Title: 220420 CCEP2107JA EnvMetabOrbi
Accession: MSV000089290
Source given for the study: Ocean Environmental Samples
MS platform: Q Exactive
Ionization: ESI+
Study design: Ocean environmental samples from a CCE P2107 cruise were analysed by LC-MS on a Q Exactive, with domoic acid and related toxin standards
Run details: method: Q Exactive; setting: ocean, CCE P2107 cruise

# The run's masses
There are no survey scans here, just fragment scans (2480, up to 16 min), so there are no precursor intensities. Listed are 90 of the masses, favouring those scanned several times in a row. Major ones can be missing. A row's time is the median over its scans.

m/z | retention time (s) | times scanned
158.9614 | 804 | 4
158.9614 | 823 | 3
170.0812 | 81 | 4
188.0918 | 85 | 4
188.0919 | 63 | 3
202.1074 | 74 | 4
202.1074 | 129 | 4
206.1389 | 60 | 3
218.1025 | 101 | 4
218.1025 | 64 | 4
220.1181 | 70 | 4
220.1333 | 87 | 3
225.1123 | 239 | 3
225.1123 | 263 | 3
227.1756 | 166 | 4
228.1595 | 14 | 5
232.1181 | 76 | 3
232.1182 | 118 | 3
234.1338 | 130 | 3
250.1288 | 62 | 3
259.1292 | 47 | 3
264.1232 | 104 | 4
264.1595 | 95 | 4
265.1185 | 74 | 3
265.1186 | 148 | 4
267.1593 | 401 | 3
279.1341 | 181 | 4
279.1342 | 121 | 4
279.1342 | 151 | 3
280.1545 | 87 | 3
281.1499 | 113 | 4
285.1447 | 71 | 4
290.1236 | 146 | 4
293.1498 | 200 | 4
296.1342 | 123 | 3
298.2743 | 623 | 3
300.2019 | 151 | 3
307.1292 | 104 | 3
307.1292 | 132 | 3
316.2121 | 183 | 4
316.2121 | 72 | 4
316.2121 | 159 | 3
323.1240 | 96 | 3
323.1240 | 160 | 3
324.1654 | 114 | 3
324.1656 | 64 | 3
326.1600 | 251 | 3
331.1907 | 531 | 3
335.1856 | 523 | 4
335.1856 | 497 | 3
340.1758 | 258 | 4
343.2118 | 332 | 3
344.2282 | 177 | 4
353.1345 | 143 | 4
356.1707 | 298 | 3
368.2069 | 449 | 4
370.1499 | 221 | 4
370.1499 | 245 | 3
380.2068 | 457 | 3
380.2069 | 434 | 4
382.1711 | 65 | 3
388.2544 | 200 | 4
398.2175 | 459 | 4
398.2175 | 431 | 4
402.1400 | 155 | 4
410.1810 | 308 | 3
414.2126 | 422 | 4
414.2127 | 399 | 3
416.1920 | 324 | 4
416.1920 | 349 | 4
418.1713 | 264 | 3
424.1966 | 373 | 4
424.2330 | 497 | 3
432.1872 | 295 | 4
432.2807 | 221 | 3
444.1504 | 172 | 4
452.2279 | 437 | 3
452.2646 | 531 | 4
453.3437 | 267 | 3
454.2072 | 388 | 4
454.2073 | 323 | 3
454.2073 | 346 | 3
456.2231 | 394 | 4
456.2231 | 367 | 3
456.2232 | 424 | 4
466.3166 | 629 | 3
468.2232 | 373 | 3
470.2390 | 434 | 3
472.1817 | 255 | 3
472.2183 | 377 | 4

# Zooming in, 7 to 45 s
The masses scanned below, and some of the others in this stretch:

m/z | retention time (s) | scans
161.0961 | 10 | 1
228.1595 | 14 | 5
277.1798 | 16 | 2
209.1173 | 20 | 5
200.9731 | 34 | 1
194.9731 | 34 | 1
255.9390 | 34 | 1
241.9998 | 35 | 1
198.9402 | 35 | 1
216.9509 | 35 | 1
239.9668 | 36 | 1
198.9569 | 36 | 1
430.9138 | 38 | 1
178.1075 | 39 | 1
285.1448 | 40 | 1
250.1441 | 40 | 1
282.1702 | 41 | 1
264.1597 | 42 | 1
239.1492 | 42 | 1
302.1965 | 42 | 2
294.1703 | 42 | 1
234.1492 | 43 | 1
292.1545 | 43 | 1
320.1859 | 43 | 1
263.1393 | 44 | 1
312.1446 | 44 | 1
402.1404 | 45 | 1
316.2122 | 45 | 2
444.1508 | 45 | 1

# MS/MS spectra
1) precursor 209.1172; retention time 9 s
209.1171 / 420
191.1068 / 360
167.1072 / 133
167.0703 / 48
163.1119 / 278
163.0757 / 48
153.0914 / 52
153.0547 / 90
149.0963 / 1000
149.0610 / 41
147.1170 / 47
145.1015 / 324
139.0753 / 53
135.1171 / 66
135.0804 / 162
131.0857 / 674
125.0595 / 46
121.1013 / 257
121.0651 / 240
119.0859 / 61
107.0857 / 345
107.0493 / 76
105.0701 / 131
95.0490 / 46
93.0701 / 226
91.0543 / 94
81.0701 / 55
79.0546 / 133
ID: Tentatively 12-hydroxyjasmonic acid, O=C(O)CC1CCC(=O)C1CC=CCCO or a related isomer (C12H18O4, [M+H-H2O]+). (p = 0.64).
Peak assignments:
- 79.0546: C6H7+
- 81.0701: C6H9+
- 91.0543: C7H7+
- 93.0701: C7H9+
- 95.0490: C6H7O+
- 105.0701: C8H9+
- 107.0493: C7H7O+
- 107.0857: C8H11+
- 119.0859: C9H11+ (loss of C3H6O3)
- 121.0651: C8H9O+ (loss of C4H8O2)
- 121.1013: C9H13+ (loss of C3H4O3)
- 125.0595: C7H9O2+ (loss of C5H8O)
- 131.0857: C10H11+ (loss of C2H6O3)
- 135.0804: C9H11O+ (loss of C3H6O2)
- 135.1171: C10H15+ (loss of C2H2O3)
- 139.0753: C8H11O2+ (loss of C4H6O)
- 147.1170: C11H15+ (loss of CH2O3)
- 149.0963: C10H13O+ (loss of C2H4O2)
- 153.0547: C8H9O3+ (loss of C4H8)
- 153.0914: C9H13O2+ (loss of C3H4O)
- 163.0757: C10H11O2+ (loss of C2H6O)
- 163.1119: C11H15O+ (loss of CH2O2)
- 167.0703: C9H11O3+ (loss of C3H6)
- 167.1072: C10H15O2+ (loss of C2H2O)
- 191.1068: C12H15O2+ (loss of H2O)
- 209.1171: C12H17O3+ precursor
Candidates for C12H18O4 [M+H-H2O]+, with the chance of each:
- 11% 12-hydroxyjasmonic acid, O=C(O)CC1CCC(=O)C1CC=CCCO
- 6% 4'-hydroxyjasmonic acid, CC(O)C=CCC1C(=O)CCC1CC(=O)O
- 83% none of these

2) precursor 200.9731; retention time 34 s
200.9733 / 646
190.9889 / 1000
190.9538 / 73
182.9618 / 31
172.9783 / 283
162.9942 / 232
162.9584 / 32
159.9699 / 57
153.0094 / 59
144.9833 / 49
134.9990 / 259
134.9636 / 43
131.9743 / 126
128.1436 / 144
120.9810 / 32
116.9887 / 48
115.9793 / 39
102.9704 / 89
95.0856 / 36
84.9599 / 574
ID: Probably not a sample metabolite as such: calcium adduct ion, CaC8H3NO3+. (p = 0.93)

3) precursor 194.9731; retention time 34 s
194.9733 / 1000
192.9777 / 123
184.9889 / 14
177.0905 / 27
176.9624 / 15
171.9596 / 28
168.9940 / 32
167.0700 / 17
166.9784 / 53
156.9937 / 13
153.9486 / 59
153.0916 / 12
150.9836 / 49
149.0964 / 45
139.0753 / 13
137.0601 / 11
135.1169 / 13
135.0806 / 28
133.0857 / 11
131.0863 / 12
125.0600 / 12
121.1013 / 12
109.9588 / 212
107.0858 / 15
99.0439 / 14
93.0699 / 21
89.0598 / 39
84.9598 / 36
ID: Mass differences fit CO to 166.9784, CO2 to 150.9836. Formula: undetermined. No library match.

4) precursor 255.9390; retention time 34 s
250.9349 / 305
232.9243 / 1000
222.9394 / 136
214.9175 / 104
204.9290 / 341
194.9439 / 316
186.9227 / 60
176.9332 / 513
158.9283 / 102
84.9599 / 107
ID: Likely inorganic or metal-containing ion. (p = 0.80)

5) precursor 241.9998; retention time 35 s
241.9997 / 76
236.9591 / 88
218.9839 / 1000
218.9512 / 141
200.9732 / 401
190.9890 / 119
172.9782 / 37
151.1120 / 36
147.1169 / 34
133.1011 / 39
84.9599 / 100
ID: Likely inorganic or metal-containing ion. (p = 0.80)

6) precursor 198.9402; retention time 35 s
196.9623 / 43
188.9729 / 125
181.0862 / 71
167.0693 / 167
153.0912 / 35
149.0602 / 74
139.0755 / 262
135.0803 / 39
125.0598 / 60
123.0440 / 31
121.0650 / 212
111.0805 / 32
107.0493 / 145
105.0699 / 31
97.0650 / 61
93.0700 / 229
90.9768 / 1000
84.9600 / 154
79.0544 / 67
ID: Likely inorganic or metal-containing ion. A better scan would help confirm this. (p = 0.78)

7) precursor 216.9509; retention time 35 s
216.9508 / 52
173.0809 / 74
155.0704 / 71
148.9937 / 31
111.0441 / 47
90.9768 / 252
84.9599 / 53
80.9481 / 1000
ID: Likely inorganic or metal-containing ion. (p = 0.80)

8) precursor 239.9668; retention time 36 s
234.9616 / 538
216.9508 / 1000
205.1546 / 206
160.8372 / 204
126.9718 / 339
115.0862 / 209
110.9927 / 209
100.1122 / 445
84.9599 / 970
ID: Likely inorganic or metal-containing ion. (p = 0.80)

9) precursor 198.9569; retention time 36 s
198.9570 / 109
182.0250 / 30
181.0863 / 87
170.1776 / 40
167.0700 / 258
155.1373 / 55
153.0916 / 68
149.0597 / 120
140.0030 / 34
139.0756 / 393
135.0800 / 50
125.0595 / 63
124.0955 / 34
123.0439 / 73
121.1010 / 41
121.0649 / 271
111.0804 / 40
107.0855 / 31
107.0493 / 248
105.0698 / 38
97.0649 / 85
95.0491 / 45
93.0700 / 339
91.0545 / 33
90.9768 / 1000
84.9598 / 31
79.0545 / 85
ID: Formula: undetermined. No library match.

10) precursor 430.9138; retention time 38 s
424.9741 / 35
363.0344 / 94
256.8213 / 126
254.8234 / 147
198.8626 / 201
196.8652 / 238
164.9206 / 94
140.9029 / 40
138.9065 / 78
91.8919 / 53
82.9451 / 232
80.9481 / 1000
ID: Likely salt cluster ion. (p = 0.80)

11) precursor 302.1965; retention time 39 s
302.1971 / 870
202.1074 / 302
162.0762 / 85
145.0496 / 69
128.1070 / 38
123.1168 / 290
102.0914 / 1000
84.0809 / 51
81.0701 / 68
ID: [M+H]+ of C15H27NO5; best candidate, uncertain: CC1(C)CC(OC(=O)CCC(=O)O)CC(C)(C)N1CCO. (p = 0.53).
Peak assignments:
- 81.0701: C6H9+
- 84.0809: C5H10N+
- 102.0914: C5H12NO+
- 123.1168: C9H15+
- 145.0496: C6H9O4+
- 162.0762: C6H12NO4+
- 202.1074: C9H16NO4+
- 302.1971: C15H28NO5+ precursor
Candidates for C15H27NO5 [M+H]+, with the chance of each:
- 53% CC1(C)CC(OC(=O)CCC(=O)O)CC(C)(C)N1CCO
- 7% CC1(C)CC(O)CC(C)(C)N1CCOC(=O)CCC(=O)O
- 3% CCON1C(C)(C)CC(OC(=O)CCC(=O)O)CC1(C)C
- 37% none of these

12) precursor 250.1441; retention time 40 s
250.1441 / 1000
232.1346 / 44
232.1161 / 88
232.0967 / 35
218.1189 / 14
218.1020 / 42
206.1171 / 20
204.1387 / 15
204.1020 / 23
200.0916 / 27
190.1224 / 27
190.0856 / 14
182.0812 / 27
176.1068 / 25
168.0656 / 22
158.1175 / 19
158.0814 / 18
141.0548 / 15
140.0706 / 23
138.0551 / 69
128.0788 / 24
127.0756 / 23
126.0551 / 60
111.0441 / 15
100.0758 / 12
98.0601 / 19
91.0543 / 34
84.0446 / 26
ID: Composition C14H20NO3+; not identified further. (p = 0.99).
Peak assignments:
- 84.0446: C4H6NO+
- 91.0543: C7H7+
- 98.0601: C5H8NO+
- 100.0758: C5H10NO+
- 111.0441: C6H7O2+
- 126.0551: C6H8NO2+
- 127.0756: C7H11O2+
- 138.0551: C7H8NO2+
- 140.0706: C7H10NO2+
- 141.0548: C7H9O3+
- 158.0814: C7H12NO3+ (loss of C7H8)
- 158.1175: C8H16NO2+ (loss of C6H4O)
- 168.0656: C8H10NO3+ (loss of C6H10)
- 176.1068: C11H14NO+ (loss of C3H6O2)
- 182.0812: C9H12NO3+ (loss of C5H8)
- 190.0856: C11H12NO2+ (loss of C3H8O)
- 190.1224: C12H16NO+ (loss of C2H4O2)
- 204.1020: C12H14NO2+ (loss of C2H6O)
- 204.1387: C13H18NO+ (loss of CH2O2)
- 206.1171: C12H16NO2+ (loss of C2H4O)
- 250.1441: C14H20NO3+ precursor

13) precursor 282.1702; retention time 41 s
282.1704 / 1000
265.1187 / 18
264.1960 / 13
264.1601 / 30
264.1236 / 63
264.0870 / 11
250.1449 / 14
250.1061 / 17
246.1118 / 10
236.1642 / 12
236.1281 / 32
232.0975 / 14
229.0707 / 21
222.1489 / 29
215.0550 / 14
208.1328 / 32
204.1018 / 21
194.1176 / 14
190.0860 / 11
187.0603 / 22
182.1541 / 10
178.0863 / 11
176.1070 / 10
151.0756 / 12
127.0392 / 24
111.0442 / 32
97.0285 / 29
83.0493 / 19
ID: Composition C15H24NO4+; not identified further. (p = 0.98).
Peak assignments:
- 83.0493: C5H7O+
- 97.0285: C5H5O2+
- 111.0442: C6H7O2+
- 127.0392: C6H7O3+
- 151.0756: C9H11O2+
- 176.1070: C11H14NO+
- 178.0863: C10H12NO2+
- 182.1541: C11H20NO+
- 194.1176: C11H16NO2+ (loss of C4H8O2)
- 204.1018: C12H14NO2+
- 208.1328: C12H18NO2+ (loss of C3H6O2)
- 222.1489: C13H20NO2+ (loss of C2H4O2)
- 236.1281: C13H18NO3+ (loss of C2H6O)
- 236.1642: C14H22NO2+ (loss of CH2O2)
- 250.1449: C14H20NO3+ (loss of CH4O)
- 264.1601: C15H22NO3+ (loss of H2O)
- 282.1704: C15H24NO4+ precursor

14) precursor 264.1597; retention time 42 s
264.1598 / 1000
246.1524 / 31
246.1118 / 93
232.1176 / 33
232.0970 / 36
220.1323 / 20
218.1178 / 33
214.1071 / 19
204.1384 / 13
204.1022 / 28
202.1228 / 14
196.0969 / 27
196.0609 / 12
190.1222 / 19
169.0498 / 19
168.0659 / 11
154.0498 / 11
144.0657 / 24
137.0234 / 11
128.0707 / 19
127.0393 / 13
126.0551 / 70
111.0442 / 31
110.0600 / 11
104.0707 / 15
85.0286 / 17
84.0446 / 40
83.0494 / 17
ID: Best ion formula, uncertain: C15H22NO3+. (p = 0.76).
Peak assignments:
- 83.0494: C5H7O+
- 84.0446: C4H6NO+
- 85.0286: C4H5O2+
- 104.0707: C4H10NO2+
- 110.0600: C6H8NO+
- 111.0442: C6H7O2+
- 126.0551: C6H8NO2+
- 127.0393: C6H7O3+
- 128.0707: C6H10NO2+
- 137.0234: C7H5O3+
- 144.0657: C6H10NO3+
- 154.0498: C7H8NO3+
- 168.0659: C8H10NO3+ (loss of C7H12)
- 190.1222: C12H16NO+ (loss of C3H6O2)
- 196.0969: C10H14NO3+ (loss of C5H8)
- 202.1228: C13H16NO+ (loss of C2H6O2)
- 204.1022: C12H14NO2+ (loss of C3H8O)
- 204.1384: C13H18NO+ (loss of C2H4O2)
- 218.1178: C13H16NO2+ (loss of C2H6O)
- 264.1598: C15H22NO3+ precursor

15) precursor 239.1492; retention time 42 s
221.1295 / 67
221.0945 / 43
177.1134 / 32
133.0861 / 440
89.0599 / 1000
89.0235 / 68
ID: [M+H]+ of C10H22O6; probably pentaethylene glycol, OCCOCCOCCOCCOCCO or a near isomer. (p = 0.82). Likely class: Organooxygen compounds.
Peak assignments:
- 89.0235: C3H5O3+
- 89.0599: C4H9O2+
Candidates for C10H22O6 [M+H]+, with the chance of each:
- 41% pentaethylene glycol, OCCOCCOCCOCCOCCO
- 59% none of these

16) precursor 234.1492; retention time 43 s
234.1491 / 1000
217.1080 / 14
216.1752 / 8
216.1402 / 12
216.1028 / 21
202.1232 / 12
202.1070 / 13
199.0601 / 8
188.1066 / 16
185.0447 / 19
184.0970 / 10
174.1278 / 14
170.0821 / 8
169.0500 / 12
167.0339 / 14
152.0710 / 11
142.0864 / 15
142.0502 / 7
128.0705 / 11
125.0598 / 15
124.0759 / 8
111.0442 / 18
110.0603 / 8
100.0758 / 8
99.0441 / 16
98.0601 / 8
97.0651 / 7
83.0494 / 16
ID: Best ion formula, uncertain: C14H20NO2+. (p = 0.72).
Peak assignments:
- 83.0494: C5H7O+
- 97.0651: C6H9O+
- 98.0601: C5H8NO+
- 99.0441: C5H7O2+
- 100.0758: C5H10NO+
- 110.0603: C6H8NO+
- 111.0442: C6H7O2+
- 124.0759: C7H10NO+
- 125.0598: C7H9O2+
- 128.0705: C6H10NO2+
- 142.0864: C7H12NO2+ (loss of C7H8)
- 152.0710: C8H10NO2+ (loss of C6H10)
- 174.1278: C12H16N+ (loss of C2H4O2)
- 188.1066: C12H14NO+ (loss of C2H6O)
- 202.1232: C13H16NO+ (loss of CH4O)
- 234.1491: C14H20NO2+ precursor

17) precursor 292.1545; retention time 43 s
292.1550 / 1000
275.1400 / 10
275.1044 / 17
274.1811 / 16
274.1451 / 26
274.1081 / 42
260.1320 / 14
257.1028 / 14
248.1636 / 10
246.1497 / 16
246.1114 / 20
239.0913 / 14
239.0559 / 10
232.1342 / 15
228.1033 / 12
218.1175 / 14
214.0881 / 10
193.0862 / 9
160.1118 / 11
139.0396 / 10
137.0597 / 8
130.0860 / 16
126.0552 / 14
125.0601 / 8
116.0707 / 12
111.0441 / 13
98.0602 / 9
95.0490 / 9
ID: Likely formula C16H21NO4 ([M+H]+, ion C16H22NO4+). (p = 0.80).
Peak assignments:
- 95.0490: C6H7O+
- 98.0602: C5H8NO+
- 111.0441: C6H7O2+
- 116.0707: C5H10NO2+
- 125.0601: C7H9O2+
- 126.0552: C6H8NO2+
- 130.0860: C6H12NO2+
- 137.0597: C8H9O2+
- 139.0396: C7H7O3+
- 160.1118: C11H14N+
- 193.0862: C11H13O3+ (loss of C5H9NO)
- 218.1175: C13H16NO2+ (loss of C3H6O2)
- 232.1342: C14H18NO2+ (loss of C2H4O2)
- 246.1497: C15H20NO2+ (loss of CH2O2)
- 292.1550: C16H22NO4+ precursor
Candidates for C16H21NO4 [M+H]+, with the chance of each:
- 13% 4-cyano-4-(3,4-dimethoxyphenyl)-5-methylhexanoic acid, COc1ccc(C(C#N)(CCC(=O)O)C(C)C)cc1OC
- 87% none of these

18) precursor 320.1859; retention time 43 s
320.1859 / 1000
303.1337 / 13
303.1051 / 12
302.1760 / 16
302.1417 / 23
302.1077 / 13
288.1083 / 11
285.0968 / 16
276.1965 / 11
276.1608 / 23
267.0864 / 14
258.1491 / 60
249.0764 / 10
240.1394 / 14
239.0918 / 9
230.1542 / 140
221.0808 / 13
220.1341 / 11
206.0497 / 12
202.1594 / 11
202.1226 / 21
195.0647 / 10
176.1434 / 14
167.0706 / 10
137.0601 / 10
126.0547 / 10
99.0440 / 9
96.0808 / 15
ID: Best ion formula, uncertain: C18H26NO4+. (p = 0.85).
Peak assignments:
- 96.0808: C6H10N+
- 99.0440: C5H7O2+
- 126.0547: C6H8NO2+
- 137.0601: C8H9O2+
- 167.0706: C9H11O3+
- 176.1434: C12H18N+
- 195.0647: C10H11O4+
- 202.1226: C13H16NO+
- 202.1594: C14H20N+
- 220.1341: C13H18NO2+
- 221.0808: C12H13O4+ (loss of C6H13N)
- 230.1542: C15H20NO+ (loss of C3H6O3)
- 240.1394: C16H18NO+
- 258.1491: C16H20NO2+ (loss of C2H6O2)
- 276.1965: C17H26NO2+ (loss of CO2)
- 302.1760: C18H24NO3+ (loss of H2O)
- 320.1859: C18H26NO4+ precursor

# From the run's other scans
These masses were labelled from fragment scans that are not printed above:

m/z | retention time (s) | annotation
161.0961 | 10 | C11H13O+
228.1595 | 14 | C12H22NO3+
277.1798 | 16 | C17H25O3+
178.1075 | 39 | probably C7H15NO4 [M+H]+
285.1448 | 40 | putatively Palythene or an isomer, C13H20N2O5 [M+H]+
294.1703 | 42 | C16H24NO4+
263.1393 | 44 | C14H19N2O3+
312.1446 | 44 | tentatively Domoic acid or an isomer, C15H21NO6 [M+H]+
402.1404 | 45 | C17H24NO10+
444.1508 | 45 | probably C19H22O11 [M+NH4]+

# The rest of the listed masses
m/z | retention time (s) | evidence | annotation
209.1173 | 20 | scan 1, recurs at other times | tentatively 12-hydroxyjasmonic acid or an isomer, C12H18O4 [M+H-H2O]+ (perhaps background, or a peak's tail)
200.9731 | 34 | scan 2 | probably a calcium adduct ion
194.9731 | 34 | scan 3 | not assigned
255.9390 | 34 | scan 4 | probably an inorganic or metal-containing ion
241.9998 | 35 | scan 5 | probably an inorganic or metal-containing ion
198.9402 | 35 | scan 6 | probably an inorganic or metal-containing ion
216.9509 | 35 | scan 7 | probably an inorganic or metal-containing ion
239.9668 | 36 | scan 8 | probably an inorganic or metal-containing ion
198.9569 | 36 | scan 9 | not assigned
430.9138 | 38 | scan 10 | probably a salt cluster ion
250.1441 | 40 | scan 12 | C14H20NO3+
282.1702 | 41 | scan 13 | C15H24NO4+
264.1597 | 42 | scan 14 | tentatively C15H22NO3+
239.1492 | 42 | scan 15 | likely pentaethylene glycol or an isomer, C10H22O6 [M+H]+, usually a lab contaminant
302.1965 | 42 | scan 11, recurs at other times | tentatively CC1(C)CC(OC(=O)CCC(=O)O)CC(C)(C)N1CCO, C15H27NO5 [M+H]+, usually a lab contaminant (perhaps background, or a peak's tail)
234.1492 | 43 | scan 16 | tentatively C14H20NO2+
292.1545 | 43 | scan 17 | probably C16H21NO4 [M+H]+
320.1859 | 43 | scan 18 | tentatively C18H26NO4+
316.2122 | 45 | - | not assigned